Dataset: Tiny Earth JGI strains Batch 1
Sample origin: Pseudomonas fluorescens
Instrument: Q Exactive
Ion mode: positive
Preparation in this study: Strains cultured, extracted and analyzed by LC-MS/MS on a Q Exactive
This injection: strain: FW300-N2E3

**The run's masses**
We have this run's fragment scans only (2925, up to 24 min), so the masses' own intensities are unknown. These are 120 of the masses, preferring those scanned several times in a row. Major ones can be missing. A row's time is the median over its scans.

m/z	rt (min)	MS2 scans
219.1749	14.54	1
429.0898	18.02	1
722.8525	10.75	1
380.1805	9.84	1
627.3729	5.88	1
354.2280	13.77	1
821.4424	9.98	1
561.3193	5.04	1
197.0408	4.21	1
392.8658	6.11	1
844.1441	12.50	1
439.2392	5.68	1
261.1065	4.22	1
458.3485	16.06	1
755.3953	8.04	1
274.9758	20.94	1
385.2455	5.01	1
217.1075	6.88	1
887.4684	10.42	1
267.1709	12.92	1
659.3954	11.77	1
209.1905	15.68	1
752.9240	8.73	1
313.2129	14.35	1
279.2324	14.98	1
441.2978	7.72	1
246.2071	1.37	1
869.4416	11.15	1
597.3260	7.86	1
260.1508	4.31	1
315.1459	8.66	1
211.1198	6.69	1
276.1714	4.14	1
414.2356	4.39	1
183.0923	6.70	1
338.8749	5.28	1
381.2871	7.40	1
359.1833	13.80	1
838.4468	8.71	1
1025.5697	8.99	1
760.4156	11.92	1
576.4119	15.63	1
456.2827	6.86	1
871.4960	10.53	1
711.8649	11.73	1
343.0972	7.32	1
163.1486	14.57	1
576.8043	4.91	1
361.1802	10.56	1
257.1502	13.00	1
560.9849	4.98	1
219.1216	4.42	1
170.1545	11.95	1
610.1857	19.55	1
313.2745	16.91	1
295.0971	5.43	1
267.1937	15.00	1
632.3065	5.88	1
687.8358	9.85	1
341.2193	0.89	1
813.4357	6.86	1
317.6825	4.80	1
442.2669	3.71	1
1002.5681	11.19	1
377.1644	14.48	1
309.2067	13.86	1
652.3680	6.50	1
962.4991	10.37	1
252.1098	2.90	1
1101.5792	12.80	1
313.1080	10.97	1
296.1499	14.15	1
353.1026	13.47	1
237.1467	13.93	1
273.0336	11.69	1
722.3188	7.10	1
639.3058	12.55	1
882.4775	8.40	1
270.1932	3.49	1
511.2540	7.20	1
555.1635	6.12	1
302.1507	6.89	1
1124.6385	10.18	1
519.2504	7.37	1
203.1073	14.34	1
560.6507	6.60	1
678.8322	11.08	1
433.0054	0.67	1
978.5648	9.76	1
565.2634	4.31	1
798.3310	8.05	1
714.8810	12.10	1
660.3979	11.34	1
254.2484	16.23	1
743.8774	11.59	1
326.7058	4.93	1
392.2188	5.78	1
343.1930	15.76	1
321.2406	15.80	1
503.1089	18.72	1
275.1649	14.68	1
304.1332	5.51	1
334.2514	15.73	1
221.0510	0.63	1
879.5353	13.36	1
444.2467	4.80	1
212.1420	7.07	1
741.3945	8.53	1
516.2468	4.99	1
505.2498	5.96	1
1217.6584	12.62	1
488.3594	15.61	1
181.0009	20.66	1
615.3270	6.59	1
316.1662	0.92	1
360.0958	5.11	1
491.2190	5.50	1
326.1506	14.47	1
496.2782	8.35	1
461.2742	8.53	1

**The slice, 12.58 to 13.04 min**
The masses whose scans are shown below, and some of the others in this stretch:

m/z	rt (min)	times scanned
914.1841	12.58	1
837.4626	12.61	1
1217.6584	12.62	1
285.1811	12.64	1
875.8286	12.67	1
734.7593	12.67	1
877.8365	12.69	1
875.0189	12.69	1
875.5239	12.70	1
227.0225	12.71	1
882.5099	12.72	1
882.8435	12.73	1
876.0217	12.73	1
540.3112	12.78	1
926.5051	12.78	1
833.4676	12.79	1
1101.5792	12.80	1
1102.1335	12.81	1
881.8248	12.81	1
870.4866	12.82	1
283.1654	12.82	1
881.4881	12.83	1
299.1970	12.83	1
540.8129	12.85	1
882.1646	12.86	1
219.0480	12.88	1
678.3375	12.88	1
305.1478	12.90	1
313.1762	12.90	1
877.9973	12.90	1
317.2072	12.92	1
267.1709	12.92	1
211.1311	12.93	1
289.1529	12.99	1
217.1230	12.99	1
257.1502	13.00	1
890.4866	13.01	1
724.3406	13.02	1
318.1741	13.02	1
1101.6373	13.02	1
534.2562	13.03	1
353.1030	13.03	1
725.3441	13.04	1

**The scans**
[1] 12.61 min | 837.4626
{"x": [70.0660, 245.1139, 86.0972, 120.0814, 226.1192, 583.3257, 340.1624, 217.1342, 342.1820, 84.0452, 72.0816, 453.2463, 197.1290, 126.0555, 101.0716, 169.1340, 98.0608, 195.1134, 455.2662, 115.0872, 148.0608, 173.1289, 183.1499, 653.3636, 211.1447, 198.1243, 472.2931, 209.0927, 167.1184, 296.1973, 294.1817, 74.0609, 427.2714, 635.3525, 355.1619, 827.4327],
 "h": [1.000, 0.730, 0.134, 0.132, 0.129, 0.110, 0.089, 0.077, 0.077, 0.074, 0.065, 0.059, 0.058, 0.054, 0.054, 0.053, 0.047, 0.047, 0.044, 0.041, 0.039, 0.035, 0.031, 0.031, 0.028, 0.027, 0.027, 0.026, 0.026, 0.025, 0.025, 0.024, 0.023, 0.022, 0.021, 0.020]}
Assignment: Fragments with one fitting formula: 169.1340 C9H17N2O+, 126.0555 C6H8NO2+, 120.0814 C8H10N+, 101.0716 C4H9N2O+, 86.0972 C5H12N+, 84.0452 C4H6NO+. Formula: undetermined. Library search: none.

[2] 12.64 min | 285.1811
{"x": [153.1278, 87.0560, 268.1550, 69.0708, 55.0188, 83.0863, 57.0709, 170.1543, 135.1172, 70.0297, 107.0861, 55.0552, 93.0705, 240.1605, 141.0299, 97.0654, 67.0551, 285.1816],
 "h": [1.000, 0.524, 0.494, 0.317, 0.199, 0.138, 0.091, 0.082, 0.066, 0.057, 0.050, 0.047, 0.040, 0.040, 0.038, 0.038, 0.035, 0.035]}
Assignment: Likely formula C14H24N2O4 ([M+H]+, ion C14H25N2O4+). (p = 0.76).
Peaks:
- m/z 285.1816 precursor
- m/z 268.1550 C14H22NO4+ (loss of NH3)
- m/z 170.1543 C10H20NO+
- m/z 153.1278 C10H17O+
- m/z 135.1172 C10H15+
- m/z 107.0861 C8H11+
- m/z 93.0705 C7H9+
- m/z 87.0560 C3H7N2O+
- m/z 83.0863 C6H11+
- m/z 70.0297 C3H4NO+
- m/z 69.0708 C5H9+
- m/z 57.0709 C4H9+
- m/z 55.0552 C4H7+
- m/z 55.0188 C3H3O+

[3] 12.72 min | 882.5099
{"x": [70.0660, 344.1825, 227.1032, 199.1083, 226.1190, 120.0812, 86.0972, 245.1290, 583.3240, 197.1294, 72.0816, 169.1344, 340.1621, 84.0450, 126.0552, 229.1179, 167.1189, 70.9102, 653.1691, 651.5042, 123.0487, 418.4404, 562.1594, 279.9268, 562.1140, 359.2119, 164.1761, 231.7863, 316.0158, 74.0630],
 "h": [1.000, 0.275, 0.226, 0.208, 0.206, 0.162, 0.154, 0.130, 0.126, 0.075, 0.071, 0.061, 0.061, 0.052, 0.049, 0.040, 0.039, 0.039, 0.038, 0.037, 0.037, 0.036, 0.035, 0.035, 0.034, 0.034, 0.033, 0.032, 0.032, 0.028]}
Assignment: Fragments with one fitting formula: 169.1344 C9H17N2O+, 120.0812 C8H10N+, 86.0972 C5H12N+, 84.0450 C4H6NO+. Commonly read as 120.0812 (phenylalanine immonium), 86.0972 (leucine or isoleucine immonium), though other structures fit. Formula: undetermined. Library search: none.

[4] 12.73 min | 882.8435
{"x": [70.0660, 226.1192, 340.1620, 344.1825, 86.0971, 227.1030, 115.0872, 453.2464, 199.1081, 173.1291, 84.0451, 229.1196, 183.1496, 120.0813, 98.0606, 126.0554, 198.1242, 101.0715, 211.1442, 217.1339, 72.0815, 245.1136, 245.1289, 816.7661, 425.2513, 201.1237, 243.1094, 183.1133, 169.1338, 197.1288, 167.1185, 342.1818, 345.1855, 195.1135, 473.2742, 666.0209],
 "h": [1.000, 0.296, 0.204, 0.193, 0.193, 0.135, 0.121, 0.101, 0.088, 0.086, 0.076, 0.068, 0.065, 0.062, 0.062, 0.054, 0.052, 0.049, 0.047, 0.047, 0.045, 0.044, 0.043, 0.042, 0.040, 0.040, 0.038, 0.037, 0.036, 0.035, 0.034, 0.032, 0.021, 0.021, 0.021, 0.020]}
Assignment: Fragments with one fitting formula: 173.1291 C8H17N2O2+, 126.0554 C6H8NO2+, 120.0813 C8H10N+, 115.0872 C5H11N2O+, 98.0606 C5H8NO+, 86.0971 C5H12N+, 84.0451 C4H6NO+. Commonly read as 86.0971 (leucine or isoleucine immonium), though other structures fit. Formula: undetermined. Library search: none.

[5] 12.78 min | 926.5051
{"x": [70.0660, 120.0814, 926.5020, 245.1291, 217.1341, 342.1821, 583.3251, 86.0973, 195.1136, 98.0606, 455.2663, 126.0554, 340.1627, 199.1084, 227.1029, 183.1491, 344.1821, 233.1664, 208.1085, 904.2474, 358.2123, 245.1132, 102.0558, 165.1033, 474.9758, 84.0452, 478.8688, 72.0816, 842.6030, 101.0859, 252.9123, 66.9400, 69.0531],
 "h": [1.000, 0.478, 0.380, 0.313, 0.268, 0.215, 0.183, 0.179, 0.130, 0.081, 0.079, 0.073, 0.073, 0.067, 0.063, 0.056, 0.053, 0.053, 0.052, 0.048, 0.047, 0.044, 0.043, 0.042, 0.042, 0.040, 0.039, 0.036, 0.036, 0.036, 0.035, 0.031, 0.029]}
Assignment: Likely formula C45H67N9O12 ([M+H]+, ion C45H68N9O12+). (p = 0.73).
Peaks:
- m/z 926.5020 precursor
- m/z 344.1821 C15H26N3O6+
- m/z 342.1821 C19H24N3O3+
- m/z 340.1627 C14H22N5O5+
- m/z 245.1291 C14H17N2O2+
- m/z 233.1664 C14H21N2O+
- m/z 227.1029 C10H15N2O4+
- m/z 217.1341 C13H17N2O+
- m/z 208.1085 C10H14N3O2+
- m/z 199.1084 C9H15N2O3+
- m/z 195.1136 C10H15N2O2+
- m/z 183.1491 C10H19N2O+
- m/z 165.1033 C9H13N2O+
- m/z 126.0554 C6H8NO2+
- m/z 120.0814 C8H10N+
- m/z 102.0558 C4H8NO2+
- m/z 98.0606 C5H8NO+
- m/z 86.0973 C5H12N+
- m/z 70.0660 C4H8N+

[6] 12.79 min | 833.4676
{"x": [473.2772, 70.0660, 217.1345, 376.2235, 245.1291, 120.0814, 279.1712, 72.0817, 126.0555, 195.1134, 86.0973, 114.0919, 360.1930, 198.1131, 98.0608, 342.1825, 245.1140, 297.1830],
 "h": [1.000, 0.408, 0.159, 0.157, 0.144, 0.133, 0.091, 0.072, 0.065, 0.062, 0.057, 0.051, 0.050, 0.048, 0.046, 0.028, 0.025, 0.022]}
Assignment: Fragments with one fitting formula: 126.0555 C6H8NO2+, 120.0814 C8H10N+, 114.0919 C6H12NO+. Formula: undetermined. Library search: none.

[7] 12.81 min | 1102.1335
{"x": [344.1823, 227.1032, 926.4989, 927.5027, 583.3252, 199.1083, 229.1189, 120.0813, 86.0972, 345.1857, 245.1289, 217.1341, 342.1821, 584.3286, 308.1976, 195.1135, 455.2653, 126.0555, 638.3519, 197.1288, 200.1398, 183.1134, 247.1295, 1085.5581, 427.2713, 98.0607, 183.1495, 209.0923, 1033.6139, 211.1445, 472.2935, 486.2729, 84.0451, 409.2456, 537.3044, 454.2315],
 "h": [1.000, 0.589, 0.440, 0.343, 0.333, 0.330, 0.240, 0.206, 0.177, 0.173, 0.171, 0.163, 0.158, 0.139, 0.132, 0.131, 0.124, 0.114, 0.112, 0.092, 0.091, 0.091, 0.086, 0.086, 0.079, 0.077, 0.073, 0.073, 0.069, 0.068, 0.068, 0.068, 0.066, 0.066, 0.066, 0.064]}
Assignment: Fragments with one fitting formula: 126.0555 C6H8NO2+, 120.0813 C8H10N+, 98.0607 C5H8NO+, 86.0972 C5H12N+, 84.0451 C4H6NO+. Commonly read as 120.0813 (phenylalanine immonium), 86.0972 (leucine or isoleucine immonium), though other structures fit. Formula: undetermined. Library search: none.

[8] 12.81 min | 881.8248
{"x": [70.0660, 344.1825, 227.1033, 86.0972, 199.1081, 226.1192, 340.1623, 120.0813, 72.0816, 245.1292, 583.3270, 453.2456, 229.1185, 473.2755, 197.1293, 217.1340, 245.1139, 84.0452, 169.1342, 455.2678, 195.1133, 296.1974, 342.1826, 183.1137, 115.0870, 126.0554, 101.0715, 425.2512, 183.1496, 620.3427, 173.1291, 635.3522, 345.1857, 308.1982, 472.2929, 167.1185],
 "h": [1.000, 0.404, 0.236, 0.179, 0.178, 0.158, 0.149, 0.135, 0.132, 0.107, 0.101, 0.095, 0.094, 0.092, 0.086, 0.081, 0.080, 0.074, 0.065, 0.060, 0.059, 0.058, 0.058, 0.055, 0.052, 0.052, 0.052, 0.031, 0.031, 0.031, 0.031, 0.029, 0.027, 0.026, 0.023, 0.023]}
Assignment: Fragments with one fitting formula: 169.1342 C9H17N2O+, 126.0554 C6H8NO2+, 120.0813 C8H10N+, 115.0870 C5H11N2O+, 101.0715 C4H9N2O+, 86.0972 C5H12N+. Commonly read as 86.0972 (leucine or isoleucine immonium), though other structures fit. Formula: undetermined. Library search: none.

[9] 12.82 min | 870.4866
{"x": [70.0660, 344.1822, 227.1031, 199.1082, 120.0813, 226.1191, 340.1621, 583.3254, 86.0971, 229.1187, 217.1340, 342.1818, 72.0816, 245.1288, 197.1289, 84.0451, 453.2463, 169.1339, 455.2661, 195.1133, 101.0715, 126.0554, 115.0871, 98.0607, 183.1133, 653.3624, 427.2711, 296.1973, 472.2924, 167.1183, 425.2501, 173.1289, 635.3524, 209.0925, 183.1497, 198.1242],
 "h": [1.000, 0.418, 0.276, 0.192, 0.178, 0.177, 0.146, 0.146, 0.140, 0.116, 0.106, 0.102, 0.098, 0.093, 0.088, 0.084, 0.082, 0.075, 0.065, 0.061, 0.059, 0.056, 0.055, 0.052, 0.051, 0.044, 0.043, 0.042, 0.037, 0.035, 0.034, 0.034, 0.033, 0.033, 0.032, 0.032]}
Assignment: Fragments with one fitting formula: 169.1339 C9H17N2O+, 126.0554 C6H8NO2+, 120.0813 C8H10N+, 115.0871 C5H11N2O+, 101.0715 C4H9N2O+, 98.0607 C5H8NO+, 86.0971 C5H12N+, 84.0451 C4H6NO+. Commonly read as 120.0813 (phenylalanine immonium), though other structures fit. Formula: undetermined. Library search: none.

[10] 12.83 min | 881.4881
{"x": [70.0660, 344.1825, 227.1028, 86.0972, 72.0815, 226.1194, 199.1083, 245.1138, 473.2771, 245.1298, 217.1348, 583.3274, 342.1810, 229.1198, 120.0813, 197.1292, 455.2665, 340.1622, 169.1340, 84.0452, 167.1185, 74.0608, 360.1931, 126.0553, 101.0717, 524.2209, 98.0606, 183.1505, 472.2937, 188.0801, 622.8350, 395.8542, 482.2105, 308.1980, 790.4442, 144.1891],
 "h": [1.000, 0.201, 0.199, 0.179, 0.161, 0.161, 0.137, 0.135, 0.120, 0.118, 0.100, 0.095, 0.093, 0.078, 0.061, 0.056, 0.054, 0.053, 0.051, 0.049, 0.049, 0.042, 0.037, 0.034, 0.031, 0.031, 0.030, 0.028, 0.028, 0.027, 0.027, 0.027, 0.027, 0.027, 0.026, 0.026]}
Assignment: Fragments with one fitting formula: 169.1340 C9H17N2O+, 120.0813 C8H10N+, 86.0972 C5H12N+, 72.0815 C4H10N+. Commonly read as 86.0972 (leucine or isoleucine immonium), though other structures fit. Formula: undetermined. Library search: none.

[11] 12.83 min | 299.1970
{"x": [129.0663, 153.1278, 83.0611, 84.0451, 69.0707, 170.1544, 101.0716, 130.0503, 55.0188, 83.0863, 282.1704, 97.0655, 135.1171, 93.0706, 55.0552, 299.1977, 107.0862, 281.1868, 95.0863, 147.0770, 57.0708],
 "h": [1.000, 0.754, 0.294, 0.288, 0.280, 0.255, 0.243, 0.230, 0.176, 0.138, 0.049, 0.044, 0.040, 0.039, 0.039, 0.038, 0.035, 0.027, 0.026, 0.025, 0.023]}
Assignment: Likely formula C15H26N2O4 ([M+H]+, ion C15H27N2O4+). (p = 0.82).
Peaks:
- m/z 299.1977 precursor
- m/z 282.1704 C15H24NO4+ (loss of NH3)
- m/z 170.1544 C10H20NO+
- m/z 153.1278 C10H17O+
- m/z 130.0503 C5H8NO3+
- m/z 129.0663 C5H9N2O2+
- m/z 101.0716 C4H9N2O+
- m/z 97.0655 C6H9O+
- m/z 84.0451 C4H6NO+
- m/z 83.0863 C6H11+
- m/z 83.0611 C4H7N2+
- m/z 69.0707 C5H9+
- m/z 55.0188 C3H3O+

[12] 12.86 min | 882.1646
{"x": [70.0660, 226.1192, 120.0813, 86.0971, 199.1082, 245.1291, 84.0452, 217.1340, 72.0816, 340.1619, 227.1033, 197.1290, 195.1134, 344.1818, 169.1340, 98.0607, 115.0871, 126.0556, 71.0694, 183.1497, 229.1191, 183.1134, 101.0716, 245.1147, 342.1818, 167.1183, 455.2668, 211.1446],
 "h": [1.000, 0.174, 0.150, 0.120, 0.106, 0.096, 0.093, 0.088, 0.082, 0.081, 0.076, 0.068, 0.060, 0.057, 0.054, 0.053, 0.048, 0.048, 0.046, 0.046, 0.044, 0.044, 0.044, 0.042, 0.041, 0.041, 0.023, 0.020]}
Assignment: Fragments with one fitting formula: 169.1340 C9H17N2O+, 120.0813 C8H10N+, 98.0607 C5H8NO+, 86.0971 C5H12N+, 84.0452 C4H6NO+. Commonly read as 120.0813 (phenylalanine immonium), though other structures fit. Formula: undetermined. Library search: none.

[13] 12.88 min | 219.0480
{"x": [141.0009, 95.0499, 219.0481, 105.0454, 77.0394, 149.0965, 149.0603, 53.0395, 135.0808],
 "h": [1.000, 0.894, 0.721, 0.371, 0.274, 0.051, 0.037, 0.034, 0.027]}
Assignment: Likely formula C12H10O2S ([M+H]+, ion C12H11O2S+). (p = 0.99). Class: Benzene and substituted derivatives.
Chance of each structure for C12H10O2S [M+H]+:
- Diphenylsulfone, O=S(=O)(c1ccccc1)c1ccccc1 0.45
- not listed 0.55
Peaks:
- m/z 219.0481 precursor
- m/z 141.0009 C6H5O2S+ (loss of C6H6)
- m/z 95.0499 C6H7O+
- m/z 77.0394 C6H5+

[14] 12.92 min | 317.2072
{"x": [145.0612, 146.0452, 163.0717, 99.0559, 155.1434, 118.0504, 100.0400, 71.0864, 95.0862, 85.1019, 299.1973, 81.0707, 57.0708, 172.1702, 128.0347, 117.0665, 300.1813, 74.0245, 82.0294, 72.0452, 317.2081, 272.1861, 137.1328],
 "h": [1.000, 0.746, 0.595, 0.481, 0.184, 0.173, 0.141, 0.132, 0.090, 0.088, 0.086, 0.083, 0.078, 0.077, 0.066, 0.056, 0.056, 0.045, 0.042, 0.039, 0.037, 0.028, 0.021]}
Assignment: Likely formula C15H28N2O5 ([M+H]+, ion C15H29N2O5+). (p = 0.97).
Chance of each structure for C15H28N2O5 [M+H]+:
- CCCCCCCCCC(=O)NC(CC(O)C(N)=O)C(=O)O (in silico) 0.15
- not listed 0.85
Peaks:
- m/z 317.2081 precursor
- m/z 300.1813 C15H26NO5+ (loss of NH3)
- m/z 299.1973 C15H27N2O4+ (loss of H2O)
- m/z 172.1702 C10H22NO+
- m/z 163.0717 C5H11N2O4+
- m/z 155.1434 C10H19O+
- m/z 146.0452 C5H8NO4+
- m/z 145.0612 C5H9N2O3+
- m/z 128.0347 C5H6NO3+
- m/z 118.0504 C4H8NO3+
- m/z 117.0665 C4H9N2O2+
- m/z 100.0400 C4H6NO2+
- m/z 99.0559 C4H7N2O+
- m/z 95.0862 C7H11+
- m/z 85.1019 C6H13+
- m/z 82.0294 C4H4NO+
- m/z 81.0707 C6H9+
- m/z 74.0245 C2H4NO2+
- m/z 71.0864 C5H11+
- m/z 57.0708 C4H9+

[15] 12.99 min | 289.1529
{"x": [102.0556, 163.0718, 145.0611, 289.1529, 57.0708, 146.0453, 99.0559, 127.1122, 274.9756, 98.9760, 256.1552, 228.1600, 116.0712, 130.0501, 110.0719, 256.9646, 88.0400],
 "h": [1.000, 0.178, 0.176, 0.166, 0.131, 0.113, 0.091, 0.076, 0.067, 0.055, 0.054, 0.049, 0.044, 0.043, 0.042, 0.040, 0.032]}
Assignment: Likely formula C14H22N2O3 ([M+Na]+, ion C14H22N2NaO3+). Another ion of the same compound would help confirm this. (p = 0.75).
Peaks:
- m/z 289.1529 precursor
- m/z 146.0453 C6H7N2NaO+•
- m/z 145.0611 C5H9N2O3+
- m/z 130.0501 C5H8NO3+
- m/z 127.1122 C8H15O+
- m/z 116.0712 C5H10NO2+
- m/z 102.0556 C4H8NO2+
- m/z 99.0559 C4H7N2O+
- m/z 57.0708 C4H9+

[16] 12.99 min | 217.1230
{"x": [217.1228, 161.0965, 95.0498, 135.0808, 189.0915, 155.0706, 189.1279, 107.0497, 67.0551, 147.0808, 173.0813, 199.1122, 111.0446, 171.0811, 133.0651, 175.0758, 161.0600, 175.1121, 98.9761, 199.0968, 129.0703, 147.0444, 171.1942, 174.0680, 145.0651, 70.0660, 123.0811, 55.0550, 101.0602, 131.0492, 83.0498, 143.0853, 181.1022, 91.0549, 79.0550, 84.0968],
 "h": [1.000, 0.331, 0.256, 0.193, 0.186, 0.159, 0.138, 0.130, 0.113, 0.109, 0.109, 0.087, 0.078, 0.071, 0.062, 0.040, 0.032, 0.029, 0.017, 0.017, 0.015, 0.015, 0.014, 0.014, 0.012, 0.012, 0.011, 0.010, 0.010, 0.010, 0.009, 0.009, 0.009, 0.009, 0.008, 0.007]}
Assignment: Ion formula C14H17O2+; adduct and structure open. (p = 0.99).
Peaks:
- m/z 217.1228 precursor
- m/z 199.1122 C14H15O+ (loss of H2O)
- m/z 189.1279 C13H17O+ (loss of CO)
- m/z 189.0915 C12H13O2+ (loss of C2H4)
- m/z 175.1121 C12H15O+ (loss of C2H2O)
- m/z 175.0758 C11H11O2+ (loss of C3H6)
- m/z 171.0811 C12H11O+ (loss of C2H6O)
- m/z 161.0965 C11H13O+ (loss of C3H4O)
- m/z 161.0600 C10H9O2+ (loss of C4H8)
- m/z 147.0808 C10H11O+ (loss of C4H6O)
- m/z 147.0444 C9H7O2+ (loss of C5H10)
- m/z 135.0808 C9H11O+ (loss of C5H6O)
- m/z 133.0651 C9H9O+ (loss of C5H8O)
- m/z 129.0703 C10H9+ (loss of C4H8O2)
- m/z 111.0446 C6H7O2+
- m/z 107.0497 C7H7O+
- m/z 95.0498 C6H7O+
- m/z 67.0551 C5H7+

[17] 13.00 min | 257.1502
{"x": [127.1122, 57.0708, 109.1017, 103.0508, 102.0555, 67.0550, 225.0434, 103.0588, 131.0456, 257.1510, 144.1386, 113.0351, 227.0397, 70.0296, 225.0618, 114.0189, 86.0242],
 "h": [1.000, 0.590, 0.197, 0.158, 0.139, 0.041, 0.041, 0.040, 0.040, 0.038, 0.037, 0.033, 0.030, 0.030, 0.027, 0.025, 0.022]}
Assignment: Likely formula C12H20N2O4 ([M+H]+, ion C12H21N2O4+). (p = 0.78).
Chance of each structure for C12H20N2O4 [M+H]+:
- CCCCCCCC(=O)NC1CC(=O)N(O)C1=O (in silico) 0.13
- not listed 0.87
Peaks:
- m/z 257.1510 precursor
- m/z 127.1122 C8H15O+
- m/z 109.1017 C8H13+
- m/z 103.0508 C3H7N2O2+
- m/z 102.0555 C4H8NO2+
- m/z 67.0550 C5H7+
- m/z 57.0708 C4H9+

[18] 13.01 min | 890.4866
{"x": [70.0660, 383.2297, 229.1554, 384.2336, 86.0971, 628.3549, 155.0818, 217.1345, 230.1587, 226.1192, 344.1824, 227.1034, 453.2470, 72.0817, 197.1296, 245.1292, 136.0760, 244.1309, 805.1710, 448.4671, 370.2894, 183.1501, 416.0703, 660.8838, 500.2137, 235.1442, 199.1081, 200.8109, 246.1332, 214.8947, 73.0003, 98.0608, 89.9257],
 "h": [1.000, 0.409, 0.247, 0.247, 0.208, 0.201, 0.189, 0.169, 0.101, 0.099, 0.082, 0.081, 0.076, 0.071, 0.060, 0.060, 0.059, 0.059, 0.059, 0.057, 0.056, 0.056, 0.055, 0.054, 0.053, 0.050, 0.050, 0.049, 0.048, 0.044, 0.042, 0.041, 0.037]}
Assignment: Fragments with one fitting formula: 155.0818 C7H11N2O2+, 136.0760 C8H10NO+, 86.0971 C5H12N+. Commonly read as 86.0971 (leucine or isoleucine immonium), though other structures fit. Formula: undetermined. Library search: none.

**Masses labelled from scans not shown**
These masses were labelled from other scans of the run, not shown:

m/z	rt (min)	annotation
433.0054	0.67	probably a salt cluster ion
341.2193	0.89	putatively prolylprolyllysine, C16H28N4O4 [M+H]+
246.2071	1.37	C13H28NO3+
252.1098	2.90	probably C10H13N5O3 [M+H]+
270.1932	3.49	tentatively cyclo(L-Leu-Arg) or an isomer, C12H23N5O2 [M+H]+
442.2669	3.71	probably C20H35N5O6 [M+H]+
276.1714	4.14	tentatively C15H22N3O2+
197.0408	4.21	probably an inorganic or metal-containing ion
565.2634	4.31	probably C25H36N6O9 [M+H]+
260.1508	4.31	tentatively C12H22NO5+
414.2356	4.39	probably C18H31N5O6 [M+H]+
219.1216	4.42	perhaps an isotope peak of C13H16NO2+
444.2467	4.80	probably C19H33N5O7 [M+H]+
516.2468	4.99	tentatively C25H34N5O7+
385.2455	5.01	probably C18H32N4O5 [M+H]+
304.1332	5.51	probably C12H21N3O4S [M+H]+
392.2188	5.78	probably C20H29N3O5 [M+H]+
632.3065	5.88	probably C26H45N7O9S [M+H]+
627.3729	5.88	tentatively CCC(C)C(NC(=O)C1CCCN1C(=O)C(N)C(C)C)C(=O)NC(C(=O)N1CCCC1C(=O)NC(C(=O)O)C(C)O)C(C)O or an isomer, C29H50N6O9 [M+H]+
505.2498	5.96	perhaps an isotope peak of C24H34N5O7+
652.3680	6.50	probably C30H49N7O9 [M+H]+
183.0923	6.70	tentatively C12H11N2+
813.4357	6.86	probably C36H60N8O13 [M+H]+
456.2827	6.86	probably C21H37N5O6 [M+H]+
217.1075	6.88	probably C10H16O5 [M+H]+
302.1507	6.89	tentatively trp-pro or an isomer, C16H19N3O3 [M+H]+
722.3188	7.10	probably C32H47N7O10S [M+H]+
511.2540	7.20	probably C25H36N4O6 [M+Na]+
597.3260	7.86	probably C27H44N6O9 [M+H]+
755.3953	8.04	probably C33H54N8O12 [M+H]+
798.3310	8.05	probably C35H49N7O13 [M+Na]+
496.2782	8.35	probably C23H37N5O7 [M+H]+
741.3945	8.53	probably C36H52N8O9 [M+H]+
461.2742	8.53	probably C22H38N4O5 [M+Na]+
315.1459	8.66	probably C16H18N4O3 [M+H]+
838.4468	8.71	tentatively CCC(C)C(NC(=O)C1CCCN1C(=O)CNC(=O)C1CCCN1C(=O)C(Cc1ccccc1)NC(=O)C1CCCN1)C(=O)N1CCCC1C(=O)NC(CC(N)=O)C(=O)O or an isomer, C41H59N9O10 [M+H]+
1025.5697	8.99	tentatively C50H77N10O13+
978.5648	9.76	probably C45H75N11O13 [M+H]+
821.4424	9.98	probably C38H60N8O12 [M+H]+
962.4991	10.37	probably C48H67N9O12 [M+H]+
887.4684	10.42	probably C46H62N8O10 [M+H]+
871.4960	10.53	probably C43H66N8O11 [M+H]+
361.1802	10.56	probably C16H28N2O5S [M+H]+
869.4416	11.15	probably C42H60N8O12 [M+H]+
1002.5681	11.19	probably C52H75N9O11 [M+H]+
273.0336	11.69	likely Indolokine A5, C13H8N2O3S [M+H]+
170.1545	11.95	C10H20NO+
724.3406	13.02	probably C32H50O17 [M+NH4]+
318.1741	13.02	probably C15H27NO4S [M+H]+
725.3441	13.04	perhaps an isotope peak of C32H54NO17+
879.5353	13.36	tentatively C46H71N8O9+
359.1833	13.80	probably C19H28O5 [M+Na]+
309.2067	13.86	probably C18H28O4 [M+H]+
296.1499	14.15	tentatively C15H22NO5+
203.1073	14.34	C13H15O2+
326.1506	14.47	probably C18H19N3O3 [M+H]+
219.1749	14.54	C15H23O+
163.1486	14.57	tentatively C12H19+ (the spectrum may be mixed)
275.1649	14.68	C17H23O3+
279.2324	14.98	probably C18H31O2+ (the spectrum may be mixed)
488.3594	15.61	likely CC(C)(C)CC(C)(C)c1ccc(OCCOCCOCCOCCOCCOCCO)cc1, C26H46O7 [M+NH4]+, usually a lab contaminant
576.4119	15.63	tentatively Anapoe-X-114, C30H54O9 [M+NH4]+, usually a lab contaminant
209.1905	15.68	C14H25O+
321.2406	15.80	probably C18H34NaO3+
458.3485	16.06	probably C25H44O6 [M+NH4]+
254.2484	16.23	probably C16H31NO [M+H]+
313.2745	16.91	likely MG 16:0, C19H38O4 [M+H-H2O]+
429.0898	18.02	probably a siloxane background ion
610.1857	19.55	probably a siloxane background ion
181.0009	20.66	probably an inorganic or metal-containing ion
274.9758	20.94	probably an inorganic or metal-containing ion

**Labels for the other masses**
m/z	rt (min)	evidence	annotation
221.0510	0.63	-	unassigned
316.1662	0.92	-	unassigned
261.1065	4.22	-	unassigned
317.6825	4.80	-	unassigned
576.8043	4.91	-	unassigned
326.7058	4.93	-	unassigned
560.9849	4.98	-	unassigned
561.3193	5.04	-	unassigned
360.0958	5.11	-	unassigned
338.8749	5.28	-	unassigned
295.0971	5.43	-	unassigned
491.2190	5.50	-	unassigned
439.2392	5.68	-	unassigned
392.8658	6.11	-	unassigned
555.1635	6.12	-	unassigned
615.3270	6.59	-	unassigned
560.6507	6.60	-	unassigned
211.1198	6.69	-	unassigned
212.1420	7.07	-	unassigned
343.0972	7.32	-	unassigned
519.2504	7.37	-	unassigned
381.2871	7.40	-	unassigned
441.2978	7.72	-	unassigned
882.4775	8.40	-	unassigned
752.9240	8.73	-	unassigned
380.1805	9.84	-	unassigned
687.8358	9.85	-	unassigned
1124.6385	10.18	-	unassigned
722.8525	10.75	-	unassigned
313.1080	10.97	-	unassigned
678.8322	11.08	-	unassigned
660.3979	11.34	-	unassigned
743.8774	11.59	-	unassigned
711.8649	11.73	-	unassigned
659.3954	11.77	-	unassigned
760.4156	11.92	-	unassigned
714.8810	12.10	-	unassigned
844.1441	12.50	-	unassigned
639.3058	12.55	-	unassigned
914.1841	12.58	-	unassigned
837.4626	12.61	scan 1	unassigned
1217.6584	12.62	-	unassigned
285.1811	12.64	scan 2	probably C14H24N2O4 [M+H]+
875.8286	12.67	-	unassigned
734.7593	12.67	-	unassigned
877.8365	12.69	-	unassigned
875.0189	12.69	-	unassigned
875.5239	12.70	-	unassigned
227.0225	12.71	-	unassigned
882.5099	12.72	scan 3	unassigned
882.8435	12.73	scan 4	unassigned
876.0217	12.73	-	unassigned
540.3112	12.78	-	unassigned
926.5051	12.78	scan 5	probably C45H67N9O12 [M+H]+
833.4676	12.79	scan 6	unassigned
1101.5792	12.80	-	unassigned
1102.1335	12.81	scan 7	unassigned
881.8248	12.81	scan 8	unassigned
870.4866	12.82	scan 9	unassigned
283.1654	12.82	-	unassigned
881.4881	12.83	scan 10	unassigned
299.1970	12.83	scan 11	probably C15H26N2O4 [M+H]+
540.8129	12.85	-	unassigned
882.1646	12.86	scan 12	unassigned
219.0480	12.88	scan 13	probably C12H10O2S [M+H]+
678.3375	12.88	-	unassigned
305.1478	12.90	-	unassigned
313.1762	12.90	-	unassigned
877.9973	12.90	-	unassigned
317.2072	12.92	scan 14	probably C15H28N2O5 [M+H]+
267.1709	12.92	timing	probably [M+H]+ of the molecule that gives 289.1529 (C14H22N2O3)
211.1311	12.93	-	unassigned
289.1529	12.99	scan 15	probably C14H22N2O3 [M+Na]+
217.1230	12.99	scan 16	C14H17O2+
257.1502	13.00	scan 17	probably C12H20N2O4 [M+H]+
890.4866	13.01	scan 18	unassigned
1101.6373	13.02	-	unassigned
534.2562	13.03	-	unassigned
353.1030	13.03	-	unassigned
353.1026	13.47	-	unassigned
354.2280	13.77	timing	probably [M+NH4]+ of the molecule that gives 359.1833 (C19H28O5)
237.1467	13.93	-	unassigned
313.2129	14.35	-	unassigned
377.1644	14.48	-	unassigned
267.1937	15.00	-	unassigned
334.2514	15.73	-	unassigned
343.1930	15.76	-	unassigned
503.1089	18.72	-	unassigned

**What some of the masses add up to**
- At 12.99 min, 2 masses probably come from one molecule, C14H22N2O3: 289.1529 [M+Na]+ and 267.1709 [M+H]+.
- At 13.80 min, 2 masses probably come from one molecule, C19H28O5: 359.1833 [M+Na]+ and 354.2280 [M+NH4]+.